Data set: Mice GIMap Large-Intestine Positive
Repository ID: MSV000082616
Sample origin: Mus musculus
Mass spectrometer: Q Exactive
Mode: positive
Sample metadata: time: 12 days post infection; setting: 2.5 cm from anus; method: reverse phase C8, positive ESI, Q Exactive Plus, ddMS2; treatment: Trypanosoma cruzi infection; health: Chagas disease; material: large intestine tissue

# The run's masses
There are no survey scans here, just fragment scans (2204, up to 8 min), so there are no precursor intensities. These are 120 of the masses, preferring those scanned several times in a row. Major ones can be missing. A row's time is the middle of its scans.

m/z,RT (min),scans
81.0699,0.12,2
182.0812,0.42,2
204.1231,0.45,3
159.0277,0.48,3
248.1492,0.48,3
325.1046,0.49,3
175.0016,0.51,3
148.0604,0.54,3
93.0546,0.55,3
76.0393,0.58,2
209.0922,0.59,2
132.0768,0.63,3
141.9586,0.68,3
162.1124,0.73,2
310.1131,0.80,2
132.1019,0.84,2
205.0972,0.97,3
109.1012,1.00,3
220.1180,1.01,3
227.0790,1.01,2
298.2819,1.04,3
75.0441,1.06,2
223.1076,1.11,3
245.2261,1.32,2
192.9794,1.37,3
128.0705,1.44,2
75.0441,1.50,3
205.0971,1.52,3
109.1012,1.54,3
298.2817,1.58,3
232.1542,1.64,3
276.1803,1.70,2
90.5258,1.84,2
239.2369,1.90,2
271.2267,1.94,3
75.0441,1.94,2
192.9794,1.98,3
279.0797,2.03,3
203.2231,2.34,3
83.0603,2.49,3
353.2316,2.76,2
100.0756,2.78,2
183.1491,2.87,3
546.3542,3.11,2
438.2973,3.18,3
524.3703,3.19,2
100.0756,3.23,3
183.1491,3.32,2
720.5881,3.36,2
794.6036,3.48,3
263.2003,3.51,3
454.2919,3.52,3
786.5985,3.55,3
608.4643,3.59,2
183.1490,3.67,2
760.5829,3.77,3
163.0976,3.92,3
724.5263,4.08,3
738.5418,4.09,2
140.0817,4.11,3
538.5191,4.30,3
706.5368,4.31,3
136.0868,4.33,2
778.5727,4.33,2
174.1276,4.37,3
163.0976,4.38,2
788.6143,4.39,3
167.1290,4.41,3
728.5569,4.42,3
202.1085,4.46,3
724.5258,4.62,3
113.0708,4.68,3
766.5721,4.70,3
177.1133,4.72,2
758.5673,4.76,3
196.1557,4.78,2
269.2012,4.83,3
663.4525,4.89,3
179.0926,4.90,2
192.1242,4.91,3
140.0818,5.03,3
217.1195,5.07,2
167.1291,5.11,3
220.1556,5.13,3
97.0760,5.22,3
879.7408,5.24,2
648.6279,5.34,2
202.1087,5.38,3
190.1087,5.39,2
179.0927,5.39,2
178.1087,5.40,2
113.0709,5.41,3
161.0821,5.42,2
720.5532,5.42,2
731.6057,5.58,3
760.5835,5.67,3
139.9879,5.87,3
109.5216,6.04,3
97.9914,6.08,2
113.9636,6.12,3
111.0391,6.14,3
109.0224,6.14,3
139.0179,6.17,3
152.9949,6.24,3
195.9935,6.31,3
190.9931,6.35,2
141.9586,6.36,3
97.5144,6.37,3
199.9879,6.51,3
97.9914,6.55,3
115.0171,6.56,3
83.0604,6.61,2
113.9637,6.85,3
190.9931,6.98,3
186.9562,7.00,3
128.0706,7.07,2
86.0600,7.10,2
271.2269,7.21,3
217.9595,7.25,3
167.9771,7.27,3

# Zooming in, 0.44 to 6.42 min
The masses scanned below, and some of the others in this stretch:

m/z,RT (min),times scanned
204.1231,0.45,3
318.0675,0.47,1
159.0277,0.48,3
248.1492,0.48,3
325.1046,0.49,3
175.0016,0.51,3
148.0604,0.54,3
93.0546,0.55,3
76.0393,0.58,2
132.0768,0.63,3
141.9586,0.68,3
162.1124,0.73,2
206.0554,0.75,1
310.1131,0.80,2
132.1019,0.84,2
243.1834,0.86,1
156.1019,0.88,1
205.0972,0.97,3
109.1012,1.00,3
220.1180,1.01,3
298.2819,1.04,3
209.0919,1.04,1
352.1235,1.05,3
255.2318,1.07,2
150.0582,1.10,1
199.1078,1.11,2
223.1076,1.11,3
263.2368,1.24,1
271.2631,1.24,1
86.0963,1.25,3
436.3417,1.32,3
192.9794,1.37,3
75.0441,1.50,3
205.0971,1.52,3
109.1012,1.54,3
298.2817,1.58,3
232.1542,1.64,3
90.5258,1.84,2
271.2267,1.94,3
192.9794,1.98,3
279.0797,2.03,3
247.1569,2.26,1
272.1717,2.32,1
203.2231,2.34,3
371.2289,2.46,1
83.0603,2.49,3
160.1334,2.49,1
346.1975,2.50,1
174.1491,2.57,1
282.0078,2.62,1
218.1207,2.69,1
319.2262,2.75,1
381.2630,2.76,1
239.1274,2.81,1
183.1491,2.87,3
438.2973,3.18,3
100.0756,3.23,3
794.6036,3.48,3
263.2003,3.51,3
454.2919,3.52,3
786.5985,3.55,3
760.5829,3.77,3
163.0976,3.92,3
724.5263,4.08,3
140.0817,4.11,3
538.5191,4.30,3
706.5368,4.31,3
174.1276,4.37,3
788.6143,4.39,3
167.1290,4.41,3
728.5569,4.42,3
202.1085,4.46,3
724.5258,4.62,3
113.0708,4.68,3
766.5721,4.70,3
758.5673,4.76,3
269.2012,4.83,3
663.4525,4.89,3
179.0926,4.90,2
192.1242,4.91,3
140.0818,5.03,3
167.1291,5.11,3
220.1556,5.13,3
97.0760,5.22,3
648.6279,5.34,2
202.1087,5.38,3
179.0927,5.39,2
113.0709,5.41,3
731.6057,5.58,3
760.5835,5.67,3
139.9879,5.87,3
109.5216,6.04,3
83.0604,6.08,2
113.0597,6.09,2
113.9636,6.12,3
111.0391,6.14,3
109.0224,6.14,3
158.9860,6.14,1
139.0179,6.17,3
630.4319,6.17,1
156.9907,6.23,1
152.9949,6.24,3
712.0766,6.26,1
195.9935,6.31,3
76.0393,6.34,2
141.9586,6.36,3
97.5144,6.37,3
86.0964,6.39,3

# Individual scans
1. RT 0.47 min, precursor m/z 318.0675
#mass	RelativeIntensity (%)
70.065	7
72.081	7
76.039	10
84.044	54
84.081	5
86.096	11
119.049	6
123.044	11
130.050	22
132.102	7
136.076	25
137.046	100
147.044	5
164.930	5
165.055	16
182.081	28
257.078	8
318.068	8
Candidate ion formulas, none certain: C9H12N5O8+, score 0.62. Top candidate: [M+H]+ of C9H11N5O8. Assuming C9H12N5O8+: assigned ions: 137.046 C5H5N4O+, 130.050 C5H8NO3+, 84.081 C5H10N+, 84.044 C4H6NO+, 76.039 C2H6NO2+, 70.065 C4H8N+.

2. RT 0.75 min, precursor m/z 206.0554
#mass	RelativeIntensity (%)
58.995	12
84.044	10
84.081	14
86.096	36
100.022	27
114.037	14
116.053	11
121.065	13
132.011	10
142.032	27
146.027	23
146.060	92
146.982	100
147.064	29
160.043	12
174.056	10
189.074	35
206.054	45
Ion formula C5H14NNaO4P+; adduct and structure open. This ion alone may not settle the call.

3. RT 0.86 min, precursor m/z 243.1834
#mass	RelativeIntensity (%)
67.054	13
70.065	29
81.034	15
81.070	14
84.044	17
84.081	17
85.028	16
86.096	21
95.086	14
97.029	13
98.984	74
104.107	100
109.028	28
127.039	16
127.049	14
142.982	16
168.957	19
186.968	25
Small ions: 104.107 C5H14NO+, 95.086 C7H11+, 86.096 C5H12N+, 84.081 C5H10N+, 84.044 C4H6NO+, 81.070 C6H9+, 70.065 C4H8N+, 67.054 C5H7+. Possible markers: 104.107 (choline), 86.096 (leucine or isoleucine immonium), 84.081 (lysine or pipecolate immonium).

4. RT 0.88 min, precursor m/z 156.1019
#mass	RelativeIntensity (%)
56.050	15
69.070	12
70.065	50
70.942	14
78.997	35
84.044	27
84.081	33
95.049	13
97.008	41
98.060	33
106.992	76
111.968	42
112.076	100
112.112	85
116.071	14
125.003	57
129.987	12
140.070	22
Ion formula C8H14NO2+; adduct and structure open.
Fragment ions:
- 56.050: C3H6N+
- 69.070: C5H9+ (C3H5NO2 lost)
- 70.065: C4H8N+ (C4H6O2 lost)
- 84.044: C4H6NO+ (C4H8O lost)
- 84.081: C5H10N+ (C3H4O2 lost)
- 95.049: C6H7O+ (C2H7NO lost)
- 98.060: C5H8NO+ (C3H6O lost)
- 112.076: C6H10NO+ (C2H4O lost)
- 112.112: C7H14N+ (CO2 lost)
- 116.071: C5H10NO2+ (C3H4 lost)
- 140.070: C7H10NO2+ (CH4 lost)
Possible structures for C8H15NO3 [M+H-H2O]+ (probability):
- CC(=O)CC(C)NC(C)C(=O)O (0.06)
- N-acetyl-l-leucine, CC(=O)NC(CC(C)C)C(=O)O (0.05)
- none of these (0.89)

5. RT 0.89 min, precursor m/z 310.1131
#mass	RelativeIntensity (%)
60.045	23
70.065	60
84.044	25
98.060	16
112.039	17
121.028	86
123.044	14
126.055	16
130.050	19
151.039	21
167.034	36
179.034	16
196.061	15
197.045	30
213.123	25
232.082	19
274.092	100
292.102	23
Putatively N-acetylneuraminate (C11H19NO9, [M+H]+): CC(=O)NC1C(O)CC(O)(C(=O)O)OC1C(O)C(O)CO Could also be Aceneuramic acid (CC(=O)NC(C(O)CC(=O)C(=O)O)C(O)C(O)C(O)CO).
Fragment ions:
- 60.045: C2H6NO+
- 84.044: C4H6NO+
- 112.039: C5H6NO2+
- 121.028: C7H5O2+
- 123.044: C7H7O2+
- 126.055: C6H8NO2+
- 130.050: C5H8NO3+
- 151.039: C8H7O3+
- 167.034: C8H7O4+
- 179.034: C9H7O4+
- 196.061: C9H10NO4+
- 197.045: C9H9O5+
- 232.082: C9H14NO6+ (C2H6O3 lost)
- 274.092: C11H16NO7+ (2 H2O lost)
- 292.102: C11H18NO8+ (H2O lost)

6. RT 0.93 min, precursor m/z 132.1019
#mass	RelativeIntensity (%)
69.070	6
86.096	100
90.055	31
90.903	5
Ion C6H14NO2+, likely [M+H]+ of C6H13NO2; structure open.
Fragment ions:
- 69.070: C5H9+ (CH5NO2 lost)
- 86.096: C5H12N+ (CH2O2 lost)
- 90.055: C3H8NO2+ (C3H6 lost)
Possible structures for C6H13NO2 [M+H]+ (probability):
- Leucine, CC(C)CC(N)C(=O)O (0.28)
- Isoleucine, CCC(C)C(N)C(=O)O (0.06)
- none of these (0.66)

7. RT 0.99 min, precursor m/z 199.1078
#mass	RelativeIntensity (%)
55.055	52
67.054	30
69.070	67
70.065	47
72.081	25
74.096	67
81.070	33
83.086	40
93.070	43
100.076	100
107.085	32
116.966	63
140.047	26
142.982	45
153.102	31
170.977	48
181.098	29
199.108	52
Tentative composition C9H15N2O3+.
Fragment ions:
- 55.055: C4H7+
- 67.054: C5H7+
- 69.070: C5H9+
- 70.065: C4H8N+
- 72.081: C4H10N+
- 74.096: C4H12N+
- 81.070: C6H9+
- 83.086: C6H11+
- 93.070: C7H9+
- 100.076: C5H10NO+ (C4H5NO2 lost)
- 107.085: C8H11+ (CH4N2O3 lost)
- 140.047: C7H8O3+•
- 153.102: C8H13N2O+ (CH2O2 lost)
- 181.098: C9H13N2O2+ (H2O lost)
- 199.108: precursor
Possible structures for C9H14N2O3 [M+H]+ (probability):
- Metharbital, CCC1(CC)C(=O)NC(=O)N(C)C1=O (0.10)
- none of these (0.90)

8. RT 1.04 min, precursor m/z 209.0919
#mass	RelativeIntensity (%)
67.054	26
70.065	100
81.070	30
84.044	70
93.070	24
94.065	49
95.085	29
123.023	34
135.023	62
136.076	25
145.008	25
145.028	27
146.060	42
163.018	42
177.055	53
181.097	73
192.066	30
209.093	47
Tentative composition C10H13N2O3+.
Fragment ions:
- 67.054: C5H7+
- 70.065: C4H8N+
- 81.070: C6H9+
- 84.044: C4H6NO+
- 93.070: C7H9+
- 94.065: C6H8N+
- 95.085: C7H11+
- 136.076: C8H10NO+ (C2H3NO2 lost)
- 145.028: C9H5O2+
- 146.060: C9H8NO+ (CH5NO2 lost)
- 181.097: C9H13N2O2+ (CO lost)
- 192.066: C10H10NO3+ (NH3 lost)
- 209.093: precursor
Possible structures for C10H12N2O3 [M+H]+ (probability):
- Kynurenine, Nc1ccccc1C(=O)CC(N)C(=O)O (0.35)
- none of these (0.65)

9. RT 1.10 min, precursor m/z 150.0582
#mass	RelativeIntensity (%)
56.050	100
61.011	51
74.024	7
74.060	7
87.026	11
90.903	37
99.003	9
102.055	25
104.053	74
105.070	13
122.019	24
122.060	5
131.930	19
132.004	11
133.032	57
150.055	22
Level 3: C5H11NO2S | [M+H]+ | Methionine or isomer | CSCCC(N)C(=O)O. Class: Organic acids and derivatives > Carboxylic acids and derivatives.
Fragment ions:
- 56.050: C3H6N+ (C2H6O2S lost)
- 61.011: C2H5S+ (C3H7NO2 lost)
- 74.024: C2H4NO2+ (C3H8S lost)
- 74.060: C3H8NO+ (C2H4OS lost)
- 87.026: C4H7S+ (CH5NO2 lost)
- 102.055: C4H8NO2+ (CH4S lost)
- 104.053: C4H10NS+ (CH2O2 lost)
- 133.032: C5H9O2S+ (NH3 lost)

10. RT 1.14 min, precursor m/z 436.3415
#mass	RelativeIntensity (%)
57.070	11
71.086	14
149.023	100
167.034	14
Ion C26H46NO4+, likely [M+NH4]+ of C26H42O4; structure open.
Fragment ions:
- 57.070: C4H9+
- 71.086: C5H11+
- 149.023: C8H5O3+
- 167.034: C8H7O4+

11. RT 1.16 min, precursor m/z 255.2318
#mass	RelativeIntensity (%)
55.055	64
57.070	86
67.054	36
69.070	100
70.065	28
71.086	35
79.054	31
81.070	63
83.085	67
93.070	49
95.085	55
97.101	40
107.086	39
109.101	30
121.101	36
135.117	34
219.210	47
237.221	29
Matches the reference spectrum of 16-hydroxypalmitic acid. Formula C16H32O3, ion [M+H-H2O]+, structure O=C(O)CCCCCCCCCCCCCCCO. Chain isomers are possible.
Fragment ions:
- 55.055: C4H7+
- 57.070: C4H9+
- 67.054: C5H7+
- 69.070: C5H9+
- 71.086: C5H11+
- 79.054: C6H7+
- 81.070: C6H9+
- 83.085: C6H11+
- 93.070: C7H9+
- 95.085: C7H11+
- 97.101: C7H13+
- 107.086: C8H11+
- 109.101: C8H13+
- 121.101: C9H13+
- 135.117: C10H15+
- 219.210: C16H27+ (2 H2O lost)
- 237.221: C16H29O+ (H2O lost)

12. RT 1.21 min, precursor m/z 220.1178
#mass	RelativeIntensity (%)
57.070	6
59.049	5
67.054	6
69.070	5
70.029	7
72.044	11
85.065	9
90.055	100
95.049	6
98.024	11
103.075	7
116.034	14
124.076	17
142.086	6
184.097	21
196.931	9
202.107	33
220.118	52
C9H17NO5, seen as [M+H]+. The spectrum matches pantothenic acid, CC(C)(CO)C(O)C(=O)NCCC(=O)O (MSI level 2).
Fragment ions:
- 57.070: C4H9+
- 59.049: C3H7O+
- 67.054: C5H7+
- 69.070: C5H9+
- 70.029: C3H4NO+
- 72.044: C3H6NO+
- 85.065: C5H9O+
- 90.055: C3H8NO2+
- 95.049: C6H7O+
- 98.024: C4H4NO2+
- 103.075: C5H11O2+ (*C(O)C(C)(C)CO)
- 116.034: C4H6NO3+ (*C(=O)NCCC(=O)O)
- 124.076: C7H10NO+
- 142.086: C7H12NO2+ (C2H6O3 lost)
- 184.097: C9H14NO3+ (2 H2O lost)
- 202.107: C9H16NO4+ (H2O lost)
- 220.118: precursor

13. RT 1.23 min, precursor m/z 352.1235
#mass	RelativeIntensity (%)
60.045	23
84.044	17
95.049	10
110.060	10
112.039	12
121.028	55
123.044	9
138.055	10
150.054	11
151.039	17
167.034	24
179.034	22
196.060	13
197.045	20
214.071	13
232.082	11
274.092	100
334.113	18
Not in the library, but it fragments like Aceneuramic acid (CC(=O)NC(C(O)CC(=O)C(=O)O)C(O)C(O)C(O)CO) offset by +42.0106 = +C2H2O. So [M+H]+ of C13H21NO10. Reads as an acetyl group added. The link is tentative.
Fragment ions:
- 60.045: C2H6NO+
- 84.044: C4H6NO+
- 95.049: C6H7O+
- 110.060: C6H8NO+
- 112.039: C5H6NO2+
- 121.028: C7H5O2+
- 123.044: C7H7O2+
- 138.055: C7H8NO2+
- 150.054: C8H8NO2+
- 151.039: C8H7O3+
- 167.034: C8H7O4+
- 179.034: C9H7O4+
- 214.071: C9H12NO5+
- 232.082: C9H14NO6+
- 274.092: C11H16NO7+ (C2H6O3 lost)
- 334.113: C13H20NO9+ (H2O lost)

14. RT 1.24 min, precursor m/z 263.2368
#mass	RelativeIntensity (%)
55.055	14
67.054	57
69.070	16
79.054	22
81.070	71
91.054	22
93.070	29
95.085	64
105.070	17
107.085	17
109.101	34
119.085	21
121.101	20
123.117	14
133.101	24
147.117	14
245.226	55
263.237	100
Level 4: C18H31O+.
Fragment ions:
- 55.055: C4H7+
- 67.054: C5H7+
- 69.070: C5H9+
- 79.054: C6H7+
- 81.070: C6H9+
- 91.054: C7H7+
- 93.070: C7H9+
- 95.085: C7H11+
- 105.070: C8H9+
- 107.085: C8H11+
- 109.101: C8H13+
- 119.085: C9H11+
- 121.101: C9H13+
- 123.117: C9H15+
- 133.101: C10H13+
- 147.117: C11H15+
- 245.226: C18H29+ (H2O lost)
- 263.237: precursor

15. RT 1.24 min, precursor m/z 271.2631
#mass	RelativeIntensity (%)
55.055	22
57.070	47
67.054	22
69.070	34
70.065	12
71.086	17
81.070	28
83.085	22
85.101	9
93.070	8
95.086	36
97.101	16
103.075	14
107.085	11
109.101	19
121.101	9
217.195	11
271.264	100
Small ions: 103.075 C5H11O2+, 97.101 C7H13+, 85.101 C6H13+, 83.085 C6H11+, 71.086 C5H11+, 70.065 C4H8N+, 69.070 C5H9+, 67.054 C5H7+, 57.070 C4H9+, 55.055 C4H7+. Possible markers: 70.065 (proline immonium).

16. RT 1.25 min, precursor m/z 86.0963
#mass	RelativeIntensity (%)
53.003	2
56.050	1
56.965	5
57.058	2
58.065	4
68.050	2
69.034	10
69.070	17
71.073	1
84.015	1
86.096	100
Ion formula C5H12N+; adduct and structure open. Possibly formed in the source.
Fragment ions:
- 56.050: C3H6N+ (C2H6 lost)
- 58.065: C3H8N+ (C2H4 lost)
- 69.070: C5H9+ (NH3 lost)
- 86.096: precursor

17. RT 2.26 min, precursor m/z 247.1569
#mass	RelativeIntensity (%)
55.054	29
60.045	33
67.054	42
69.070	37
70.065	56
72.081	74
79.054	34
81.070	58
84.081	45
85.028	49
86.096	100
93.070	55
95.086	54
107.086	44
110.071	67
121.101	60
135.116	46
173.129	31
Small ions: 110.071 C5H8N3+, 95.086 C7H11+, 86.096 C5H12N+, 84.081 C5H10N+, 81.070 C6H9+, 72.081 C4H10N+, 70.065 C4H8N+, 69.070 C5H9+, 67.054 C5H7+, 60.045 C2H6NO+, 55.054 C4H7+. Possible markers: 110.071 (histidine immonium), 86.096 (leucine or isoleucine immonium), 84.081 (lysine or pipecolate immonium).

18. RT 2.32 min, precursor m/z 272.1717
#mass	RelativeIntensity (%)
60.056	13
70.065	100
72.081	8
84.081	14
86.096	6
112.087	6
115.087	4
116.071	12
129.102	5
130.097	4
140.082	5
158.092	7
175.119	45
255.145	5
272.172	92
Ion C11H22N5O3+, likely [M+H]+ of C11H21N5O3; structure open. Likely class: Carboxylic acids and derivatives.
Fragment ions:
- 70.065: C4H8N+
- 72.081: C4H10N+
- 84.081: C5H10N+
- 86.096: C5H12N+
- 112.087: C5H10N3+
- 115.087: C5H11N2O+
- 116.071: C5H10NO2+
- 129.102: C6H13N2O+
- 130.097: C5H12N3O+
- 140.082: C6H10N3O+
- 158.092: C6H12N3O2+
- 175.119: C6H15N4O2+ (C5H7NO lost)
- 255.145: C11H19N4O3+ (NH3 lost)
- 272.172: precursor

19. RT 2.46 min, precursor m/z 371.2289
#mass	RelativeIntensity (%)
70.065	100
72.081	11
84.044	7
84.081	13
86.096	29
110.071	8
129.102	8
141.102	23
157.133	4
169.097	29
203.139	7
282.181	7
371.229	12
Ion C17H31N4O5+, likely [M+H]+ of C17H30N4O5; structure open. Likely class: Polypeptides.
Fragment ions:
- 70.065: C4H8N+
- 72.081: C4H10N+
- 84.044: C4H6NO+
- 84.081: C5H10N+
- 86.096: C5H12N+
- 110.071: C5H8N3+
- 129.102: C6H13N2O+
- 141.102: C7H13N2O+
- 157.133: C8H17N2O+
- 169.097: C8H13N2O2+
- 203.139: C9H19N2O3+
- 282.181: C14H24N3O3+ (C3H7NO2 lost)
- 371.229: precursor
Possible structures for C17H30N4O5 [M+H]+ (probability):
- CCC(C)C(NC(=O)C1CCCN1C(=O)C(C)N)C(=O)NC(C)C(=O)O (in silico) (0.19)
- none of these (0.81)

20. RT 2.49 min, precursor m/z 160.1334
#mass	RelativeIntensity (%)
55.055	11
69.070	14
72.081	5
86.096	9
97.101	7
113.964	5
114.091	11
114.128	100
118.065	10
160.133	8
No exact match. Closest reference: Azepane-2-carboxylic acid, O=C(O)C1CCCCCN1 ([M+H]+ 144.1019), shifted by +16.0313 (+CH4). Likely C8H17NO2, observed as [M+H]+. The formula is firmer than the structure.
Fragment ions:
- 55.055: C4H7+
- 69.070: C5H9+ (C3H9NO2 lost)
- 72.081: C4H10N+ (C4H8O2 lost)
- 86.096: C5H12N+ (C3H6O2 lost)
- 97.101: C7H13+ (CH5NO2 lost)
- 114.128: C7H16N+ (CH2O2 lost)
- 160.133: precursor

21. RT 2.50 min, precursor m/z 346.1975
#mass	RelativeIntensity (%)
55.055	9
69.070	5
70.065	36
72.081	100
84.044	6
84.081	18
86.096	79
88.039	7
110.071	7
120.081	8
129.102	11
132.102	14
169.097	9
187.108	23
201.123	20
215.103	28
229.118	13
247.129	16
Ion C15H28N3O6+, likely [M+H]+ of C15H27N3O6; structure open.
Fragment ions:
- 55.055: C4H7+
- 69.070: C5H9+
- 70.065: C4H8N+
- 72.081: C4H10N+
- 84.044: C4H6NO+
- 84.081: C5H10N+
- 86.096: C5H12N+
- 88.039: C3H6NO2+
- 110.071: C5H8N3+
- 120.081: C8H10N+
- 129.102: C6H13N2O+
- 132.102: C6H14NO2+
- 169.097: C8H13N2O2+
- 187.108: C8H15N2O3+
- 201.123: C9H17N2O3+
- 215.103: C9H15N2O4+
- 229.118: C10H17N2O4+
- 247.129: C10H19N2O5+ (C5H9NO lost)

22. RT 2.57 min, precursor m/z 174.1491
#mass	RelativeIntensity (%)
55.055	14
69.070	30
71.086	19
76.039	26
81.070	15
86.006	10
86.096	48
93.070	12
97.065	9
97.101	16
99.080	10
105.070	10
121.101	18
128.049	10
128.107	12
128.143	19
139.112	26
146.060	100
Tentative composition C9H20NO2+.
Fragment ions:
- 55.055: C4H7+
- 69.070: C5H9+
- 71.086: C5H11+
- 81.070: C6H9+
- 93.070: C7H9+
- 97.065: C6H9O+
- 97.101: C7H13+ (C2H7NO2 lost)
- 99.080: C6H11O+ (C3H9NO lost)
- 121.101: C9H13+ (2 H2O + NH3 lost)
- 139.112: C9H15O+ (H2O + NH3 lost)

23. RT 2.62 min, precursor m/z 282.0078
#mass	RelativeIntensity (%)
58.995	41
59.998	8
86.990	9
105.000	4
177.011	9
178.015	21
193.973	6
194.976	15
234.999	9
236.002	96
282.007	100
Likely iron adduct ion: FeC13H10N2O2+.

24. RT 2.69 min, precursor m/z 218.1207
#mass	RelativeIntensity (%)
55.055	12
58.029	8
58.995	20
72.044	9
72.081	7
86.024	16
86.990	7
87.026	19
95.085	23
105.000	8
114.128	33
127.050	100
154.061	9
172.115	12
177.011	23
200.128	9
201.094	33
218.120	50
Ion formula C10H20NO2S+; adduct and structure open. Likely class: Carboxylic acids and derivatives.
Fragment ions:
- 55.055: C4H7+
- 58.029: C2H4NO+
- 58.995: C2H3S+
- 72.044: C3H6NO+
- 72.081: C4H10N+
- 86.024: C3H4NO2+
- 86.990: C3H3OS+
- 87.026: C4H7S+
- 95.085: C7H11+
- 105.000: C3H5O2S+
- 114.128: C7H16N+
- 172.115: C9H18NS+ (CH2O2 lost)
- 201.094: C10H17O2S+ (NH3 lost)
- 218.120: precursor

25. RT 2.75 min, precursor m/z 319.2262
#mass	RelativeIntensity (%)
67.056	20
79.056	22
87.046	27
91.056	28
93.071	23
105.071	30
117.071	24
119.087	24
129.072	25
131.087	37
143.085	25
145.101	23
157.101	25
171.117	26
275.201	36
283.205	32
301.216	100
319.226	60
Ion C20H31O3+, likely [M+H]+ of C20H30O3; structure open.

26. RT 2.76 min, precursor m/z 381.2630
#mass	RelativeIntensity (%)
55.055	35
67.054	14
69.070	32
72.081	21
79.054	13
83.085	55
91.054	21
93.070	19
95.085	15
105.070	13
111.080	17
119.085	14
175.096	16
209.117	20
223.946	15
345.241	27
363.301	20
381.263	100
Precursor loses 2 H2O to 345.241. Small ions: 119.085 C9H11+, 111.080 C7H11O+, 105.070 C8H9+, 95.085 C7H11+, 93.070 C7H9+, 91.054 C7H7+, 83.085 C6H11+, 79.054 C6H7+, 72.081 C4H10N+, 69.070 C5H9+, 67.054 C5H7+, 55.055 C4H7+. Possible markers: 91.054 (benzyl or tropylium).

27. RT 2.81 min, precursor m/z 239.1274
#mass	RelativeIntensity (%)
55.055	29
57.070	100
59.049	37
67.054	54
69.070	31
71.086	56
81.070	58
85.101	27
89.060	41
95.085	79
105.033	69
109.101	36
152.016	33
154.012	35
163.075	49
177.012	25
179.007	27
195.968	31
Ion C13H19O4+, likely [M+H]+ of C13H18O4; structure open.
Fragment ions:
- 55.055: C4H7+
- 57.070: C4H9+
- 59.049: C3H7O+
- 67.054: C5H7+
- 69.070: C5H9+
- 71.086: C5H11+
- 81.070: C6H9+
- 85.101: C6H13+
- 89.060: C4H9O2+
- 95.085: C7H11+
- 105.033: C7H5O+
- 109.101: C8H13+
- 163.075: C10H11O2+ (C3H8O2 lost)

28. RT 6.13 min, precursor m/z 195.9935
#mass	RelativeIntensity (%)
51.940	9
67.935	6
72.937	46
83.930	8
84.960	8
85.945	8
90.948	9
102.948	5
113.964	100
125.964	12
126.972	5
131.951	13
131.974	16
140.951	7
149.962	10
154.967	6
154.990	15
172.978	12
Likely inorganic or metal-containing ion.

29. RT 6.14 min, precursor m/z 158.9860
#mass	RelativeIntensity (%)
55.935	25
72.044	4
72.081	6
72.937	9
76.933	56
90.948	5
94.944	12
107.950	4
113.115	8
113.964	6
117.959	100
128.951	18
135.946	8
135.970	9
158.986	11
Likely chromium adduct ion: CrC3H6N3Na+.

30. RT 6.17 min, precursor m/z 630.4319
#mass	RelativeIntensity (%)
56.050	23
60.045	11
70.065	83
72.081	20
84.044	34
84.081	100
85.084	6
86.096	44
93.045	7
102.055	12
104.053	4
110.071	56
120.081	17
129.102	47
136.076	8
Small ions: 136.076 C8H10NO+, 129.102 C6H13N2O+, 120.081 C8H10N+, 110.071 C5H8N3+, 102.055 C4H8NO2+, 93.045 C5H5N2+, 86.096 C5H12N+, 84.081 C5H10N+, 84.044 C4H6NO+, 72.081 C4H10N+, 70.065 C4H8N+, 60.045 C2H6NO+, 56.050 C3H6N+. Possible markers: 120.081 (phenylalanine immonium), 110.071 (histidine immonium), 86.096 (leucine or isoleucine immonium). Candidate ion formulas, none certain: C32H60N3O9+, score 0.09.

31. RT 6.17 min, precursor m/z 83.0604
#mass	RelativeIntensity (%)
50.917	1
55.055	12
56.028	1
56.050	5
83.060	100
Ion formula C4H7N2+; adduct and structure open. A better scan would help confirm this.

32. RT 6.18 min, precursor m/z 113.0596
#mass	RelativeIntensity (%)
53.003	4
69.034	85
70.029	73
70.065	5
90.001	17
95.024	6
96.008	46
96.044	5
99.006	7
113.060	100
Ion formula C6H9O2+; adduct and structure open.

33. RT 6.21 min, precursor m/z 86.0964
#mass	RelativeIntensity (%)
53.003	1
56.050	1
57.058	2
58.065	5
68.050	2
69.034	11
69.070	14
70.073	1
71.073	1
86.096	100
Ion C5H12N+, likely [M+H]+ of C5H11N; structure open.
Fragment ions:
- 56.050: C3H6N+ (C2H6 lost)
- 58.065: C3H8N+ (C2H4 lost)
- 69.070: C5H9+ (NH3 lost)
- 86.096: precursor
Possible structures for C5H11N [M+H]+ (probability):
- pentan-2-imine, CCCC(C)=N (0.07)
- Piperidine, C1CCNCC1 (0.07)
- none of these (0.86)

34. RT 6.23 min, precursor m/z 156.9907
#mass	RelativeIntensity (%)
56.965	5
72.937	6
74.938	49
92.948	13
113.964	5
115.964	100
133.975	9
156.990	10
Likely inorganic or metal-containing ion.

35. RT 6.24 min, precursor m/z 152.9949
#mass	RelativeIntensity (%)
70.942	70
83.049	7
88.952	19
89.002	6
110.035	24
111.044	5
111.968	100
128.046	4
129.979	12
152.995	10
Likely inorganic or metal-containing ion. A better scan would help confirm this.

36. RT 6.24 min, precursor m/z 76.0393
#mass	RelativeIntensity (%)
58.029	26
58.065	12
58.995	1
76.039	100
Ion C2H6NO2+, likely [M+H]+ of C2H5NO2; structure open. Likely class: Carboxylic acids and derivatives.
Fragment ions:
- 58.029: C2H4NO+ (H2O lost)
- 76.039: precursor
Possible structures for C2H5NO2 [M+H]+ (probability):
- Glycine, NCC(=O)O (0.38)
- 2-hydroxyacetamide, NC(=O)CO (0.03)
- none of these (0.59)

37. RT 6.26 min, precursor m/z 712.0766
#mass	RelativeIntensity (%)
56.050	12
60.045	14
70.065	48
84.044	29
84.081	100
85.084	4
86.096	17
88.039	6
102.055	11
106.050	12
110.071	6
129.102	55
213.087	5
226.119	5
Small ions: 129.102 C6H13N2O+, 110.071 C5H8N3+, 106.050 C3H8NO3+, 102.055 C4H8NO2+, 88.039 C3H6NO2+, 86.096 C5H12N+, 84.081 C5H10N+, 84.044 C4H6NO+, 70.065 C4H8N+, 60.045 C2H6NO+, 56.050 C3H6N+. Possible markers: 86.096 (leucine or isoleucine immonium), 84.081 (lysine or pipecolate immonium), 84.044 (glutamate or glutamine fragment).

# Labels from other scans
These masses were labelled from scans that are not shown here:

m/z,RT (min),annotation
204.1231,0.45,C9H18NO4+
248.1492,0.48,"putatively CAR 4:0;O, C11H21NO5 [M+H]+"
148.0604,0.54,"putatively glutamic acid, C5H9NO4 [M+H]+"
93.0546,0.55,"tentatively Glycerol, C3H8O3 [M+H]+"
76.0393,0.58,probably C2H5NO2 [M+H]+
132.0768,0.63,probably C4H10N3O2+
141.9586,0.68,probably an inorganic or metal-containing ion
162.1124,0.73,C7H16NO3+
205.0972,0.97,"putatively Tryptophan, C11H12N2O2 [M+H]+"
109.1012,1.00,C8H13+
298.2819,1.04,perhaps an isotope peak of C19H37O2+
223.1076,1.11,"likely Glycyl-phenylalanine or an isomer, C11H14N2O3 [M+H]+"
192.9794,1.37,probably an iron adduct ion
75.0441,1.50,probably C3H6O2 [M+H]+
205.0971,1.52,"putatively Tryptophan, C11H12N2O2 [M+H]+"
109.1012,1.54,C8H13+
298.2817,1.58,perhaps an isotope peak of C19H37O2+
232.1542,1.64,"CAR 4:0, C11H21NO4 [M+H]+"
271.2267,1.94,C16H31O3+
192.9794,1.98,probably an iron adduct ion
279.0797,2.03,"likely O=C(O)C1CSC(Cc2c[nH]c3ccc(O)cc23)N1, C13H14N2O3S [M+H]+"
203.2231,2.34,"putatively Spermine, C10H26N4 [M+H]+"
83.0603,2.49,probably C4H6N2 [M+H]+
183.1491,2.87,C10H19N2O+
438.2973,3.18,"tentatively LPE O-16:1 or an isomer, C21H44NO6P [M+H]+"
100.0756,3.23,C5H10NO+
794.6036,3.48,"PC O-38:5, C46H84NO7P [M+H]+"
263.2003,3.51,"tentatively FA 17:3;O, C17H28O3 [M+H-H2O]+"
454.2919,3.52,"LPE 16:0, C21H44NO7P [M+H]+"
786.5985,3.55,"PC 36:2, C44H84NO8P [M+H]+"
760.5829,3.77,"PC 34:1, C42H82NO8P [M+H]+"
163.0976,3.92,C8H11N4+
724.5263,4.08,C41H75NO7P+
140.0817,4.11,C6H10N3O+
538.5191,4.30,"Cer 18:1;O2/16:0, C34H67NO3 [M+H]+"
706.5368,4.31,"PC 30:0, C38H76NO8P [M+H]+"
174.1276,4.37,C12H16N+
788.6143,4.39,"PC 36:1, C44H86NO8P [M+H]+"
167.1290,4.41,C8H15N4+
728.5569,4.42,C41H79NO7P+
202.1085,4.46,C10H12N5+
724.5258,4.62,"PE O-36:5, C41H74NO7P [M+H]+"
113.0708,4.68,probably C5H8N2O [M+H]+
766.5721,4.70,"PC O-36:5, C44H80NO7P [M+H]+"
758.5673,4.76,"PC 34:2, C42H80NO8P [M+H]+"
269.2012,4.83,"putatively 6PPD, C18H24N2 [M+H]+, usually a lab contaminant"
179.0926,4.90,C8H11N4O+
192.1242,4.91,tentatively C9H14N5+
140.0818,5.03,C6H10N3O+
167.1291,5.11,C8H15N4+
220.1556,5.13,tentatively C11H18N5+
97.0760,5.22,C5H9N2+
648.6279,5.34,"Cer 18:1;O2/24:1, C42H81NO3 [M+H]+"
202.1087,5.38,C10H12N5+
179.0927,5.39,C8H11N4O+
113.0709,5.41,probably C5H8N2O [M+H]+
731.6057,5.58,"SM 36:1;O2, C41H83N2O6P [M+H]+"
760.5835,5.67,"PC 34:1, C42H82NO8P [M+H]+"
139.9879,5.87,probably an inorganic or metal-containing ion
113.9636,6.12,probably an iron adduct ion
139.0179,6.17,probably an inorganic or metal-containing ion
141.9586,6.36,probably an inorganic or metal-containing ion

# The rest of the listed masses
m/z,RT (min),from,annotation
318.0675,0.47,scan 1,unlabelled
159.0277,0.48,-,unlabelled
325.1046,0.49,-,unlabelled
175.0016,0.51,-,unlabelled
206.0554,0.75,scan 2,probably C5H14NNaO4P+
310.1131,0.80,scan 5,"putatively N-acetylneuraminate or an isomer, C11H19NO9 [M+H]+"
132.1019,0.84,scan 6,probably C6H13NO2 [M+H]+
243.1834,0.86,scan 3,unlabelled
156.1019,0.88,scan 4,C8H14NO2+
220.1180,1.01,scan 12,"putatively pantothenic acid, C9H17NO5 [M+H]+"
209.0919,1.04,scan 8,tentatively C10H13N2O3+
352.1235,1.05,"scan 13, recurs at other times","probably C13H21NO10 [M+H]+ (perhaps background, or a peak's tail)"
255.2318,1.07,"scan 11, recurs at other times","putatively 16-hydroxypalmitic acid or an isomer, C16H32O3 [M+H-H2O]+ (perhaps background, or a peak's tail)"
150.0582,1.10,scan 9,"tentatively Methionine or an isomer, C5H11NO2S [M+H]+"
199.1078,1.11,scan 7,tentatively C9H15N2O3+
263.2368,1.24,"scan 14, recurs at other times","C18H31O+ (perhaps background, or a peak's tail)"
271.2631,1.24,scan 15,unlabelled
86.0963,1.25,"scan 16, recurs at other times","C5H12N+ (perhaps background, or a peak's tail)"
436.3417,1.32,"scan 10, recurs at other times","probably C26H42O4 [M+NH4]+ (perhaps background, or a peak's tail)"
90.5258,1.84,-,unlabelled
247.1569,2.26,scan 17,unlabelled
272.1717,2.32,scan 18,probably C11H21N5O3 [M+H]+
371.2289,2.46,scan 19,probably C17H30N4O5 [M+H]+
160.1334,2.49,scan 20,probably C8H17NO2 [M+H]+
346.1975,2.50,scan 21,probably C15H27N3O6 [M+H]+
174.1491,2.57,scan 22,tentatively C9H20NO2+
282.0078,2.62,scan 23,probably an iron adduct ion
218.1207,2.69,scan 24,C10H20NO2S+
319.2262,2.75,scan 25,probably C20H30O3 [M+H]+
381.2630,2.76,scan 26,unlabelled
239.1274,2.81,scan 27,probably C13H18O4 [M+H]+
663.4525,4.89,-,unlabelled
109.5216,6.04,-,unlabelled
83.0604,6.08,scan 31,probably C4H7N2+
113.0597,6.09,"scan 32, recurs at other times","probably C6H9O2+ (perhaps background, or a peak's tail)"
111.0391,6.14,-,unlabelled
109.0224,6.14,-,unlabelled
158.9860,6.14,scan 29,probably a chromium adduct ion
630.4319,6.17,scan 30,unlabelled
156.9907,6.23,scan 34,probably an inorganic or metal-containing ion
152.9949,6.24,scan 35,probably an inorganic or metal-containing ion
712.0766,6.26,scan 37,unlabelled
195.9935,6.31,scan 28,probably an inorganic or metal-containing ion
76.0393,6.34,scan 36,probably C2H5NO2 [M+H]+
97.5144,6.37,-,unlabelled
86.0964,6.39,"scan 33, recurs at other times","probably C5H11N [M+H]+ (perhaps background, or a peak's tail)"